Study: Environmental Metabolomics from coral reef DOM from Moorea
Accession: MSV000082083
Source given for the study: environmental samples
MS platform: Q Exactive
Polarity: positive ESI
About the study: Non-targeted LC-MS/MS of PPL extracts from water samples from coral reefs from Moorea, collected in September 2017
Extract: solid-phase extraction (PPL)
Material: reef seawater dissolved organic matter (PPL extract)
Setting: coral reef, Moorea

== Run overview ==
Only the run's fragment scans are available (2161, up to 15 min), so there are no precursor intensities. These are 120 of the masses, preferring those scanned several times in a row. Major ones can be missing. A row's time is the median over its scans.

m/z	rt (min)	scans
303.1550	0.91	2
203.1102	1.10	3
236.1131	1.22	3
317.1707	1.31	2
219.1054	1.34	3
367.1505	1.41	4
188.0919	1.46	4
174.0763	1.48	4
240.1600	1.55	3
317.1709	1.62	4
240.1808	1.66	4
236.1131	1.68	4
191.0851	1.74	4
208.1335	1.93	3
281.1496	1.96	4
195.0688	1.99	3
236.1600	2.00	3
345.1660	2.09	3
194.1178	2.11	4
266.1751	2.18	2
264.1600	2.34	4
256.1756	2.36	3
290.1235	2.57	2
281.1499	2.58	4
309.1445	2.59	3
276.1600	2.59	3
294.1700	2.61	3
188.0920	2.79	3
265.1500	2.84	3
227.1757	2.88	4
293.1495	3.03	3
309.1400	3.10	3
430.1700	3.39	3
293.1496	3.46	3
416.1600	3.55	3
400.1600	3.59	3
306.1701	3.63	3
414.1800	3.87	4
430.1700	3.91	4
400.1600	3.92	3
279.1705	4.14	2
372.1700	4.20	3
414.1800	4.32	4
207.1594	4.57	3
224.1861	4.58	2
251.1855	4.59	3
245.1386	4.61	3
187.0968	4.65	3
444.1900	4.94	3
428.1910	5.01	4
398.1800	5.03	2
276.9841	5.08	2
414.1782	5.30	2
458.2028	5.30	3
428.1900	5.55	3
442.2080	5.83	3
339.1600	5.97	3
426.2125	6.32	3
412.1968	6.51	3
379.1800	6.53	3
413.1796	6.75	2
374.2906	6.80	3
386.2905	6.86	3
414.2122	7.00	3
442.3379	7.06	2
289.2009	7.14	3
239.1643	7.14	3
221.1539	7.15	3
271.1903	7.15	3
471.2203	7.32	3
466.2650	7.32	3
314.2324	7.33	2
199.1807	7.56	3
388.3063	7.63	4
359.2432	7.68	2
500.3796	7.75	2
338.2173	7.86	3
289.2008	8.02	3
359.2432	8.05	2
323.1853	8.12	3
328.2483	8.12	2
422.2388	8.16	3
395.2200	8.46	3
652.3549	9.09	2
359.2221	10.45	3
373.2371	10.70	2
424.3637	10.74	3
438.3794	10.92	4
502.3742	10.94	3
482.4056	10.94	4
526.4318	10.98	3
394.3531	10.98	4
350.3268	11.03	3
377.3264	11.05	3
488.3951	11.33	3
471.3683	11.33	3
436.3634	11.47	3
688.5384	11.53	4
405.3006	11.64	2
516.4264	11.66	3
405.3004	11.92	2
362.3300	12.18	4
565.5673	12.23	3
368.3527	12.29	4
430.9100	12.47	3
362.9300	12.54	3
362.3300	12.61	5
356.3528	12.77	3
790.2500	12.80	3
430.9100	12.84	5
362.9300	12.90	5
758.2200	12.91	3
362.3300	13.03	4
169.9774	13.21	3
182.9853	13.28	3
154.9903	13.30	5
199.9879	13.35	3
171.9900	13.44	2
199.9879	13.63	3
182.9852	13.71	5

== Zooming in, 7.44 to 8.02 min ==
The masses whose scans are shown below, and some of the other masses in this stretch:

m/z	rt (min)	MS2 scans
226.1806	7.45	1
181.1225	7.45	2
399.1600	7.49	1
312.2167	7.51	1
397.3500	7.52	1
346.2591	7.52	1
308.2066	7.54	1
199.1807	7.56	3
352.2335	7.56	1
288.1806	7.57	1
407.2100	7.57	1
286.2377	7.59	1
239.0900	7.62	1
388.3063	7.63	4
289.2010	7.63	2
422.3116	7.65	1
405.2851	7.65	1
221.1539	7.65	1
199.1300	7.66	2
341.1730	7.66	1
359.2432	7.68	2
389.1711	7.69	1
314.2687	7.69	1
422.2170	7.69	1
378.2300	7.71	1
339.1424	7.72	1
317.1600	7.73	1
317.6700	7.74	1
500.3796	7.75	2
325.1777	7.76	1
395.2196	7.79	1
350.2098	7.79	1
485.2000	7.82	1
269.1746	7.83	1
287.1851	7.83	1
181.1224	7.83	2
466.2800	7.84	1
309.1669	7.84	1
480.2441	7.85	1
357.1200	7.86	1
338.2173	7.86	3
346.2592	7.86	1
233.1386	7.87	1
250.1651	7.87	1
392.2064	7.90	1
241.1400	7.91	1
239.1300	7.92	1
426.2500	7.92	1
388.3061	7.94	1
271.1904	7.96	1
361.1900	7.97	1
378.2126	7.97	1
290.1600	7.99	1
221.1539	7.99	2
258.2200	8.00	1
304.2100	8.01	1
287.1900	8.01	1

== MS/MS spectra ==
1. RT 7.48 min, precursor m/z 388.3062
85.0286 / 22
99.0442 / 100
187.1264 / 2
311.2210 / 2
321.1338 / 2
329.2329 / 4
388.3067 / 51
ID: The ion is C21H42NO5+.
Peak formulas, by exact mass: 85.0286: C4H5O2+; 99.0442: C5H7O2+; 388.3067: C21H42NO5+ (precursor)

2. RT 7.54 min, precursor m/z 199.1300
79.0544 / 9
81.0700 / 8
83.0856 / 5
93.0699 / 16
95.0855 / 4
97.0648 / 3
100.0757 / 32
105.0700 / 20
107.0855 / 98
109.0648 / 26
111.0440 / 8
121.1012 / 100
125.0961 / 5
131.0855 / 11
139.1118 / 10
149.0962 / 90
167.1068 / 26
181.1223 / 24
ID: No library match. No formula scored well.

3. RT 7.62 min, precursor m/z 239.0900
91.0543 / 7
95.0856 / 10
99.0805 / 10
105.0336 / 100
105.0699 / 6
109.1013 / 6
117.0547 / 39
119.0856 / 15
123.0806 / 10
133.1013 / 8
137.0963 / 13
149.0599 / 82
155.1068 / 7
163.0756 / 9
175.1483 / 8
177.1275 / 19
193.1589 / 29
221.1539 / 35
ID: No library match. No formula scored well. Small ions: 155.1068 C9H15O2+, 137.0963 C9H13O+, 133.1013 C10H13+, 123.0806 C8H11O+, 119.0856 C9H11+, 117.0547 C5H9O3+, 109.1013 C8H13+, 105.0699 C8H9+, 99.0805 C6H11O+, 95.0856 C7H11+, 91.0543 C7H7+.

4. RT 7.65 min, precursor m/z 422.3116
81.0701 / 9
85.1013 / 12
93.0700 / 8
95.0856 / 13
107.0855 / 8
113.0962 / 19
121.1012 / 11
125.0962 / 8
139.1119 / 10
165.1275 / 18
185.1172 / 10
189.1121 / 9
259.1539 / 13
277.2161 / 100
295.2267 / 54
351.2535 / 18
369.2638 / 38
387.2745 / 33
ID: Tentatively the lipid MG 18:1;O3 (C21H40O7, [M+NH4]+).
Peak formulas, by exact mass: 81.0701: C6H9+; 85.1013: C6H13+; 93.0700: C7H9+; 95.0856: C7H11+; 107.0855: C8H11+; 113.0962: C7H13O+; 121.1012: C9H13+; 125.0962: C8H13O+; 139.1119: C9H15O+; 165.1275: C11H17O+; 185.1172: C10H17O3+; 189.1121: C9H17O4+; 277.2161: C18H29O2+; 295.2267: C18H31O3+; 351.2535: C21H35O4+; 369.2638: C21H37O5+ loss of 2 H2O + NH3; 387.2745: C21H39O6+ loss of H2O + NH3

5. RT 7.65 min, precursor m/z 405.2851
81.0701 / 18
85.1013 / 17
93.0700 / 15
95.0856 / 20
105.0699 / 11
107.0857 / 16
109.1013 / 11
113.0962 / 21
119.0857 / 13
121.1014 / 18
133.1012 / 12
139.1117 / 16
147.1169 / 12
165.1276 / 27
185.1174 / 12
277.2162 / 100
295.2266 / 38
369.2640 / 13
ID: Elutes with scan 4, and the two masses fit one molecule, C21H40O7, as [M+NH4]+ there and [M+H]+ here. Tentatively the lipid MG 18:1;O3 (C21H40O7, [M+H]+).
Peak formulas, by exact mass: 81.0701: C6H9+; 85.1013: C6H13+; 93.0700: C7H9+; 95.0856: C7H11+; 105.0699: C8H9+; 107.0857: C8H11+; 109.1013: C8H13+; 113.0962: C7H13O+; 119.0857: C9H11+; 121.1014: C9H13+; 133.1012: C10H13+; 139.1117: C9H15O+; 147.1169: C11H15+; 165.1276: C11H17O+; 185.1174: C10H17O3+; 277.2162: C18H29O2+; 295.2266: C18H31O3+; 369.2640: C21H37O5+ loss of 2 H2O

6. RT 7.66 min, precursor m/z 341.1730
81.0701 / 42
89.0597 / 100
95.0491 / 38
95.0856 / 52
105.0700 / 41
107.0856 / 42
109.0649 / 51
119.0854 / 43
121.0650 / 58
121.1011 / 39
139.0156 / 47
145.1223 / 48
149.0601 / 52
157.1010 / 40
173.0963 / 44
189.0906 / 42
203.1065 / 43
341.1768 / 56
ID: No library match. Candidate ion formulas, none certain: C14H30O7P+ 0.72. The first would be C14H29O7P as [M+H]+. Under C14H30O7P+: fragments: 203.1065 C13H15O2+, 189.0906 C12H13O2+, 173.0963 C12H13O+, 157.1010 C12H13+, 149.0601 C9H9O2+, 145.1223 C8H17O2+, 139.0156 C3H8O4P+, 121.1011 C9H13+, 121.0650 C8H9O+, 119.0854 C9H11+, 109.0649 C7H9O+, 107.0856 C8H11+, 105.0700 C8H9+, 95.0856 C7H11+, 95.0491 C6H7O+, 89.0597 C4H9O2+, 81.0701 C6H9+.

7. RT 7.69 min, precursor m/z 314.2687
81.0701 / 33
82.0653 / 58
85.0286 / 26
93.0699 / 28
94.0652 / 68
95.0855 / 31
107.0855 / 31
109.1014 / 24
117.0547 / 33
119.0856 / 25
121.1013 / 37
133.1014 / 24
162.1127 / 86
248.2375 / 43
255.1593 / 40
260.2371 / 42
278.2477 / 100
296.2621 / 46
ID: Tentatively the lipid SPB 18:2;O3 (C18H35NO3, [M+H]+).
Peak formulas, by exact mass: 81.0701: C6H9+; 82.0653: C5H8N+; 85.0286: C4H5O2+; 93.0699: C7H9+; 94.0652: C6H8N+; 95.0855: C7H11+; 107.0855: C8H11+; 109.1014: C8H13+; 117.0547: C5H9O3+; 119.0856: C9H11+; 121.1013: C9H13+; 133.1014: C10H13+; 162.1127: C7H16NO3+; 248.2375: C17H30N+; 260.2371: C18H30N+ loss of 3 H2O; 278.2477: C18H32NO+ loss of 2 H2O

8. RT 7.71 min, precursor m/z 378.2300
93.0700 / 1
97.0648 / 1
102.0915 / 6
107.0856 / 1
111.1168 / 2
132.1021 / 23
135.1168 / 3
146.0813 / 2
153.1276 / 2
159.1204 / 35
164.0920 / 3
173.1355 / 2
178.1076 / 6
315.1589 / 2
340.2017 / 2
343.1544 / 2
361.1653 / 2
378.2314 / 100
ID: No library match. Candidate ion formulas, none certain: C18H36NO5S+ 0.23. Small ions: 164.0920 C6H14NO4+, 153.1276 C10H17O+, 135.1168 C10H15+, 132.1021 C6H14NO2+, 102.0915 C5H12NO+.

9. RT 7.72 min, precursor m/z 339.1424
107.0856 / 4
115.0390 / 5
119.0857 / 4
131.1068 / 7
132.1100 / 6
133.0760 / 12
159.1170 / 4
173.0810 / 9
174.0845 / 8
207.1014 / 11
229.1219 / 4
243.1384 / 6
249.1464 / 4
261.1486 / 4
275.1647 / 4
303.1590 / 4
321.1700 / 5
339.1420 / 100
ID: Likely formula C15H24O7 ([M+Na]+, ion C15H24NaO7+). Another ion of the same compound would help confirm this.
Peak formulas, by exact mass: 107.0856: C8H11+; 115.0390: C5H7O3+; 119.0857: C9H11+; 131.1068: C7H15O2+; 159.1170: C12H15+; 173.0810: C8H13O4+; 207.1014: C12H15O3+; 249.1464: C13H22NaO3+ loss of C2H2O4; 339.1420: C15H24NaO7+ (precursor)

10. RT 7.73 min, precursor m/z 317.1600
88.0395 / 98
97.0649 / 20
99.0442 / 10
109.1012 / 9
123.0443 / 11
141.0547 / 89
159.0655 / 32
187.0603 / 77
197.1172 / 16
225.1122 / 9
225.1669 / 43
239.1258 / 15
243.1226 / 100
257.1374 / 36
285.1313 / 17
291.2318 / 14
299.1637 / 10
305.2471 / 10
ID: Elutes with scan 9, and the two masses fit one molecule, C15H24O7, as [M+Na]+ there and [M+H]+ here. So this ion is probably C15H25O7+.
Peak formulas, by exact mass: 97.0649: C6H9O+; 99.0442: C5H7O2+; 109.1012: C8H13+; 123.0443: C7H7O2+; 141.0547: C7H9O3+; 159.0655: C7H11O4+; 187.0603: C8H11O5+; 197.1172: C11H17O3+; 225.1122: C12H17O4+ loss of C3H8O3; 243.1226: C12H19O5+ loss of C3H6O2

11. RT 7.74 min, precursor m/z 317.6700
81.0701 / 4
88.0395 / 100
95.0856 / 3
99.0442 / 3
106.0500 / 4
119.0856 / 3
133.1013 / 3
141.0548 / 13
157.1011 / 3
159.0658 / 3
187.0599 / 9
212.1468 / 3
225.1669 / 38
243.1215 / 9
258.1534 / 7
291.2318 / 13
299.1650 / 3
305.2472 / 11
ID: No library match. No formula scored well. Small ions: 88.0395 C3H6NO2+.

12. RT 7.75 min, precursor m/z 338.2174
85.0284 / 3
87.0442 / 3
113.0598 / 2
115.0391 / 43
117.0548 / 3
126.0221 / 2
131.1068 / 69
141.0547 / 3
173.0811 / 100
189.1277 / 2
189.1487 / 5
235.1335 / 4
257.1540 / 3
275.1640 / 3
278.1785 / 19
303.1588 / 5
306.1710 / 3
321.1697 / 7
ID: Likely formula C15H28O7 ([M+NH4]+, ion C15H32NO7+).
Peak formulas, by exact mass: 115.0391: C5H7O3+; 131.1068: C7H15O2+; 173.0811: C8H13O4+; 189.1487: C10H21O3+

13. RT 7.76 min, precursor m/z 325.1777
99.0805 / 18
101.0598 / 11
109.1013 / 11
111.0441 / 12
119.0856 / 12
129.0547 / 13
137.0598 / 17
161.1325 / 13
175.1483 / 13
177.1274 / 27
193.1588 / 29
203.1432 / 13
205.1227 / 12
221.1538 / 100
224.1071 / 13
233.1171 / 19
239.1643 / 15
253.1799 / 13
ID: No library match. Candidate ion formulas, none certain: C14H30O6P+ 0.37; C19H26NaO3+ 0.13. Small ions: 161.1325 C12H17+, 137.0598 C8H9O2+, 129.0547 C6H9O3+, 119.0856 C9H11+, 111.0441 C6H7O2+, 109.1013 C8H13+, 101.0598 C5H9O2+, 99.0805 C6H11O+.

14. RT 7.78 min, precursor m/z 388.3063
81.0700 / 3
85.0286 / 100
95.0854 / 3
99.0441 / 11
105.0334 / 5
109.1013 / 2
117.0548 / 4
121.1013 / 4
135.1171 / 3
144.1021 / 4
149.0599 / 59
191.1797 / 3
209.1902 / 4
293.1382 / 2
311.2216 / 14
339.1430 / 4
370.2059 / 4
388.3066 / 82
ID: Lipid: CAR 14:0;O (C21H41NO5, [M+H]+). The places of the oxygens and of any double bond are not determined.
Peak formulas, by exact mass: 85.0286: C4H5O2+; 99.0441: C5H7O2+; 105.0334: C7H5O+; 149.0599: C9H9O2+; 311.2216: C18H31O4+; 388.3066: C21H42NO5+ (precursor)

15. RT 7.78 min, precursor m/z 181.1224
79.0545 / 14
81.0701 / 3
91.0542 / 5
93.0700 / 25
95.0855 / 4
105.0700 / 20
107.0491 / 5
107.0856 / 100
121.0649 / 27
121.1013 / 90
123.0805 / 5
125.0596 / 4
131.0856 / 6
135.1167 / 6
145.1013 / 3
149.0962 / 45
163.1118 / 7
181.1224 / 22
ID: The ion is C11H17O2+.
Peak formulas, by exact mass: 79.0545: C6H7+; 91.0542: C7H7+ loss of C4H10O2; 93.0700: C7H9+ loss of C4H8O2; 105.0700: C8H9+ loss of C3H8O2; 107.0491: C7H7O+ loss of C4H10O; 107.0856: C8H11+ loss of C3H6O2; 121.0649: C8H9O+ loss of C3H8O; 121.1013: C9H13+ loss of C2H4O2; 123.0805: C8H11O+ loss of C3H6O; 125.0596: C7H9O2+ loss of C4H8; 131.0856: C10H11+; 135.1167: C10H15+ loss of CH2O2; 149.0962: C10H13O+ loss of CH4O; 163.1118: C11H15O+ loss of H2O; 181.1224: C11H17O2+ (precursor)

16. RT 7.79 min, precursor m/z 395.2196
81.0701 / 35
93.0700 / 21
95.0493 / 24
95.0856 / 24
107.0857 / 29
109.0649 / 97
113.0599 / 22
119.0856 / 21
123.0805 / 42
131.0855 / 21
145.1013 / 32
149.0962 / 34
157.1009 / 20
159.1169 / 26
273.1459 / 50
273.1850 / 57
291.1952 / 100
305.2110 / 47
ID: Ion formula probably C19H36ClO6+. Another ion of the same compound would help confirm this.
Peak formulas, by exact mass: 81.0701: C6H9+; 93.0700: C7H9+; 95.0493: C6H7O+; 95.0856: C7H11+; 107.0857: C8H11+; 109.0649: C7H9O+; 113.0599: C6H9O2+; 119.0856: C9H11+; 123.0805: C8H11O+; 131.0855: C10H11+; 145.1013: C11H13+; 149.0962: C10H13O+; 157.1009: C12H13+; 159.1169: C12H15+; 273.1850: C18H25O2+; 291.1952: C18H27O3+; 305.2110: C19H29O3+

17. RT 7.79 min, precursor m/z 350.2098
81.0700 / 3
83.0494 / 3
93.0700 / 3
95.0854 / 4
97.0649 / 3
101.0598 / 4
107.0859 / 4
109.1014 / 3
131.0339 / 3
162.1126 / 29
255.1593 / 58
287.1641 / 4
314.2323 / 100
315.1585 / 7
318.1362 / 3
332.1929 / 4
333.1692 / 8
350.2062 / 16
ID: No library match. No formula scored well. Losses from the precursor: HCl to 314.2323. Small ions: 162.1126 C7H16NO3+.

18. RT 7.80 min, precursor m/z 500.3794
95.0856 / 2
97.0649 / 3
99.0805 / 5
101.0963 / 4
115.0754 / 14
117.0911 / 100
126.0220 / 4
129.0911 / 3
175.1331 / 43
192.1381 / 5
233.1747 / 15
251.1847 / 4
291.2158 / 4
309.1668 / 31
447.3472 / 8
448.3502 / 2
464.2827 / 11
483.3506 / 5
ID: Likely PPG (8), CC(O)COC(C)COC(C)COC(C)COC(C)COC(C)COC(C)COC(C)CO or a close isomer (C24H50O9, [M+NH4]+). Likely class: Organooxygen compounds.
Structure candidates for C24H50O9 [M+NH4]+, most likely first: 20% PPG (8), CC(O)COC(C)COC(C)COC(C)COC(C)COC(C)COC(C)COC(C)CO; 80% not listed
Peak formulas, by exact mass: 99.0805: C6H11O+; 101.0963: C6H13O+; 115.0754: C6H11O2+; 117.0911: C6H13O2+; 175.1331: C9H19O3+; 192.1381: C12H18NO+; 233.1747: C12H25O4+

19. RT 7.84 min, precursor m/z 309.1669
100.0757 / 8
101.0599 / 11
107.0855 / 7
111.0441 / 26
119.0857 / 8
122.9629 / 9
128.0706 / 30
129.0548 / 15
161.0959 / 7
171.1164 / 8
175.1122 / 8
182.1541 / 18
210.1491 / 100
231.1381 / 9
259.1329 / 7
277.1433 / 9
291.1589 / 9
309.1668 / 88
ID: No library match. No formula scored well. Small ions: 129.0548 C6H9O3+, 128.0706 C6H10NO2+, 119.0857 C9H11+, 111.0441 C6H7O2+, 107.0855 C8H11+, 101.0599 C5H9O2+, 100.0757 C5H10NO+.

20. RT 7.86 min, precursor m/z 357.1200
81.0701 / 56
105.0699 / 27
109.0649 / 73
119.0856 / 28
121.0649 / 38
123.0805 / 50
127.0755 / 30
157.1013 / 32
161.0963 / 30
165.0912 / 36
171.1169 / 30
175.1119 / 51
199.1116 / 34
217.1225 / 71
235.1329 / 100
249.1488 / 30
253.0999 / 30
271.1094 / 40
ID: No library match. No formula scored well. Small ions: 171.1169 C13H15+, 165.0912 C10H13O2+, 157.1013 C12H13+, 127.0755 C7H11O2+, 123.0805 C8H11O+, 121.0649 C8H9O+, 119.0856 C9H11+, 109.0649 C7H9O+, 105.0699 C8H9+, 81.0701 C6H9+.

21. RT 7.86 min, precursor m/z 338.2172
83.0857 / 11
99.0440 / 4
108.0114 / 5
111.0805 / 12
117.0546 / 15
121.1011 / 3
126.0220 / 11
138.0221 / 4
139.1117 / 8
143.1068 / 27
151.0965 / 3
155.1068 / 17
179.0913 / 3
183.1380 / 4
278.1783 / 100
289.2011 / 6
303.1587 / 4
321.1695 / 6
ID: The ion is C15H32NO7+. A better scan would help confirm this. Much of the strong signal is not assigned to this ion.

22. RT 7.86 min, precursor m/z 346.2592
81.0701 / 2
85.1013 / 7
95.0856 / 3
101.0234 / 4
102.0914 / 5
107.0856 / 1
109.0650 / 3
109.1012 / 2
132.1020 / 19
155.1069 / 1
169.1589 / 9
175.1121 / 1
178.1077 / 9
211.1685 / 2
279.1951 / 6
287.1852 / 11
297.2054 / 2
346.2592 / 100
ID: Likely formula C18H35NO5 ([M+H]+, ion C18H36NO5+).
Structure candidates for C18H35NO5 [M+H]+, most likely first: 15% CCCCCCCCCCC(=O)OC(C[N+](C)(C)C)C(O)C(=O)[O-] (in silico); 85% not listed
Peak formulas, by exact mass: 81.0701: C6H9+; 85.1013: C6H13+; 95.0856: C7H11+; 101.0234: C4H5O3+; 102.0914: C5H12NO+; 107.0856: C8H11+; 109.0650: C7H9O+; 109.1012: C8H13+; 132.1020: C6H14NO2+; 155.1069: C9H15O2+; 169.1589: C11H21O+; 175.1121: C12H15O+; 178.1077: C7H16NO4+; 279.1951: C17H27O3+; 287.1852: C15H27O5+ loss of C3H9N; 297.2054: C17H29O4+; 346.2592: C18H36NO5+ (precursor)

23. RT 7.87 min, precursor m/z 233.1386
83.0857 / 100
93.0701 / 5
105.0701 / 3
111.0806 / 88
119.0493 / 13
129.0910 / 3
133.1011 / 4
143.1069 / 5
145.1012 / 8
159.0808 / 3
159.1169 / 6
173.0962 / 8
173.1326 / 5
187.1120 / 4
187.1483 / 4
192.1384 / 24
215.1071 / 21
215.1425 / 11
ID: Likely formula C11H20O5 ([M+H]+, ion C11H21O5+).
Peak formulas, by exact mass: 83.0857: C6H11+; 93.0701: C7H9+; 111.0806: C7H11O+; 119.0493: C8H7O+; 133.1011: C10H13+; 143.1069: C8H15O2+ loss of C3H6O3

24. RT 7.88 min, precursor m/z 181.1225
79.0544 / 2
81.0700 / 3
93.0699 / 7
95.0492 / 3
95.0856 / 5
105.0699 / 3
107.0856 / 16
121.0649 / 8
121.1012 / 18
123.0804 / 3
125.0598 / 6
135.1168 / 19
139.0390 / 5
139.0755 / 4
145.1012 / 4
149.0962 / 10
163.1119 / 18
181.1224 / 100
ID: The ion is C11H17O2+. Likely class: Benzofurans.
Peak formulas, by exact mass: 79.0544: C6H7+; 81.0700: C6H9+; 93.0699: C7H9+ loss of C4H8O2; 95.0492: C6H7O+ loss of C5H10O; 95.0856: C7H11+ loss of C4H6O2; 105.0699: C8H9+ loss of C3H8O2; 107.0856: C8H11+ loss of C3H6O2; 121.0649: C8H9O+ loss of C3H8O; 121.1012: C9H13+ loss of C2H4O2; 123.0804: C8H11O+ loss of C3H6O; 125.0598: C7H9O2+ loss of C4H8; 135.1168: C10H15+ loss of CH2O2; 139.0755: C8H11O2+ loss of C3H6; 145.1012: C11H13+ loss of 2 H2O; 149.0962: C10H13O+ loss of CH4O; 163.1119: C11H15O+ loss of H2O; 181.1224: C11H17O2+ (precursor)

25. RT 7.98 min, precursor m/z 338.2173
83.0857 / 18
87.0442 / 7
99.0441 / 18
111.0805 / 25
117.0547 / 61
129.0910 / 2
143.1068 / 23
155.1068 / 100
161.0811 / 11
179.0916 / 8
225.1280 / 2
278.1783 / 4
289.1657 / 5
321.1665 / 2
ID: Likely formula C15H28O7 ([M+NH4]+, ion C15H32NO7+).
Peak formulas, by exact mass: 83.0857: C6H11+; 87.0442: C4H7O2+; 99.0441: C5H7O2+; 111.0805: C7H11O+; 117.0547: C5H9O3+; 143.1068: C8H15O2+; 155.1068: C9H15O2+; 161.0811: C7H13O4+; 179.0916: C7H15O5+; 289.1657: C14H25O6+

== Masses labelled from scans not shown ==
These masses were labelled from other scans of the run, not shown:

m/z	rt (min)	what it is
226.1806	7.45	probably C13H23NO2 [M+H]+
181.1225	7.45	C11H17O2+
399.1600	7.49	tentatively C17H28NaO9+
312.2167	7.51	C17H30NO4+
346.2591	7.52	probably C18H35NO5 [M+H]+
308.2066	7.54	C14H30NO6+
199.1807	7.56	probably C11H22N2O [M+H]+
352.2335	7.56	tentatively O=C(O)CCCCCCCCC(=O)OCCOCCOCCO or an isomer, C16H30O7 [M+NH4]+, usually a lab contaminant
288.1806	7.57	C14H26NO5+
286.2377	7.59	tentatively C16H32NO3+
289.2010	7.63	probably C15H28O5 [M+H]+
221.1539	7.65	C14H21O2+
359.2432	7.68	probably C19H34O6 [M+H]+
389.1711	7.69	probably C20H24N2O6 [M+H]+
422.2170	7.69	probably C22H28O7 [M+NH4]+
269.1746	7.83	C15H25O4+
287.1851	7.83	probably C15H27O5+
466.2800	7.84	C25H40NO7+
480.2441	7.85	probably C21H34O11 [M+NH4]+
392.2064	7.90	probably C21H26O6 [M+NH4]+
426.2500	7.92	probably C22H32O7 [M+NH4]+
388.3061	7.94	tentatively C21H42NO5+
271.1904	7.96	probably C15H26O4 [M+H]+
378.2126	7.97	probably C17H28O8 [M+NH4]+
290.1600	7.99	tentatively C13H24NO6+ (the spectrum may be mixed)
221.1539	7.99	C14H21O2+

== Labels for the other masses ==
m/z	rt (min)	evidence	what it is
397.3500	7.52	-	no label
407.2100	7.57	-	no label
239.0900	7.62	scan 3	no label
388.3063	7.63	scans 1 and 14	CAR 14:0;O, C21H41NO5 [M+H]+
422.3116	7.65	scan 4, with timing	probably [M+NH4]+ of the molecule that gives 405.2851 (tentatively MG 18:1;O3)
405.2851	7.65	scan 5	tentatively MG 18:1;O3, C21H40O7 [M+H]+
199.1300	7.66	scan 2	no label
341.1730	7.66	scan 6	no label
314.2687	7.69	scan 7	tentatively SPB 18:2;O3, C18H35NO3 [M+H]+
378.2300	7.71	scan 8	no label
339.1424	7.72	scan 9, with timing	probably [M+Na]+ of the molecule that gives 317.1600 (C15H24O7)
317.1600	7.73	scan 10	probably C15H24O7 [M+H]+
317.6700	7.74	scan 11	no label
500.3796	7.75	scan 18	likely PPG (8) or an isomer, C24H50O9 [M+NH4]+, usually a lab contaminant
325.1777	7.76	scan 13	no label
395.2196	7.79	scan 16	tentatively C19H36ClO6+
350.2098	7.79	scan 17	no label
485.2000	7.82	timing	probably [M+Na]+ of the molecule that gives 480.2441 (C21H34O11)
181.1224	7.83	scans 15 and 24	C11H17O2+
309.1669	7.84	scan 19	no label
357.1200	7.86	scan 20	no label
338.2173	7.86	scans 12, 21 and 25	probably C15H28O7 [M+NH4]+, in a PEG-type series, so probably a contaminant
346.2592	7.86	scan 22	probably C18H35NO5 [M+H]+
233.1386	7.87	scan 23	probably C11H20O5 [M+H]+
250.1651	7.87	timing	probably [M+NH4]+ of the molecule that gives 233.1386 (C11H20O5)
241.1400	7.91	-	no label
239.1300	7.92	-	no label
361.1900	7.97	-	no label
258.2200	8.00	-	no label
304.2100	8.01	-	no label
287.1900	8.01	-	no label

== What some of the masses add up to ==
- At 7.65 min, 2 masses probably come from one molecule, tentatively MG 18:1;O3 (C21H40O7): 405.2851 [M+H]+ and 422.3116 [M+NH4]+.
- At 7.73 min, 2 masses probably come from one molecule, C15H24O7: 317.1600 [M+H]+ and 339.1424 [M+Na]+.
- At 7.85 min, 2 masses probably come from one molecule, C21H34O11: 480.2441 [M+NH4]+ and 485.2000 [M+Na]+.
- At 7.87 min, 2 masses probably come from one molecule, C11H20O5: 233.1386 [M+H]+ and 250.1651 [M+NH4]+.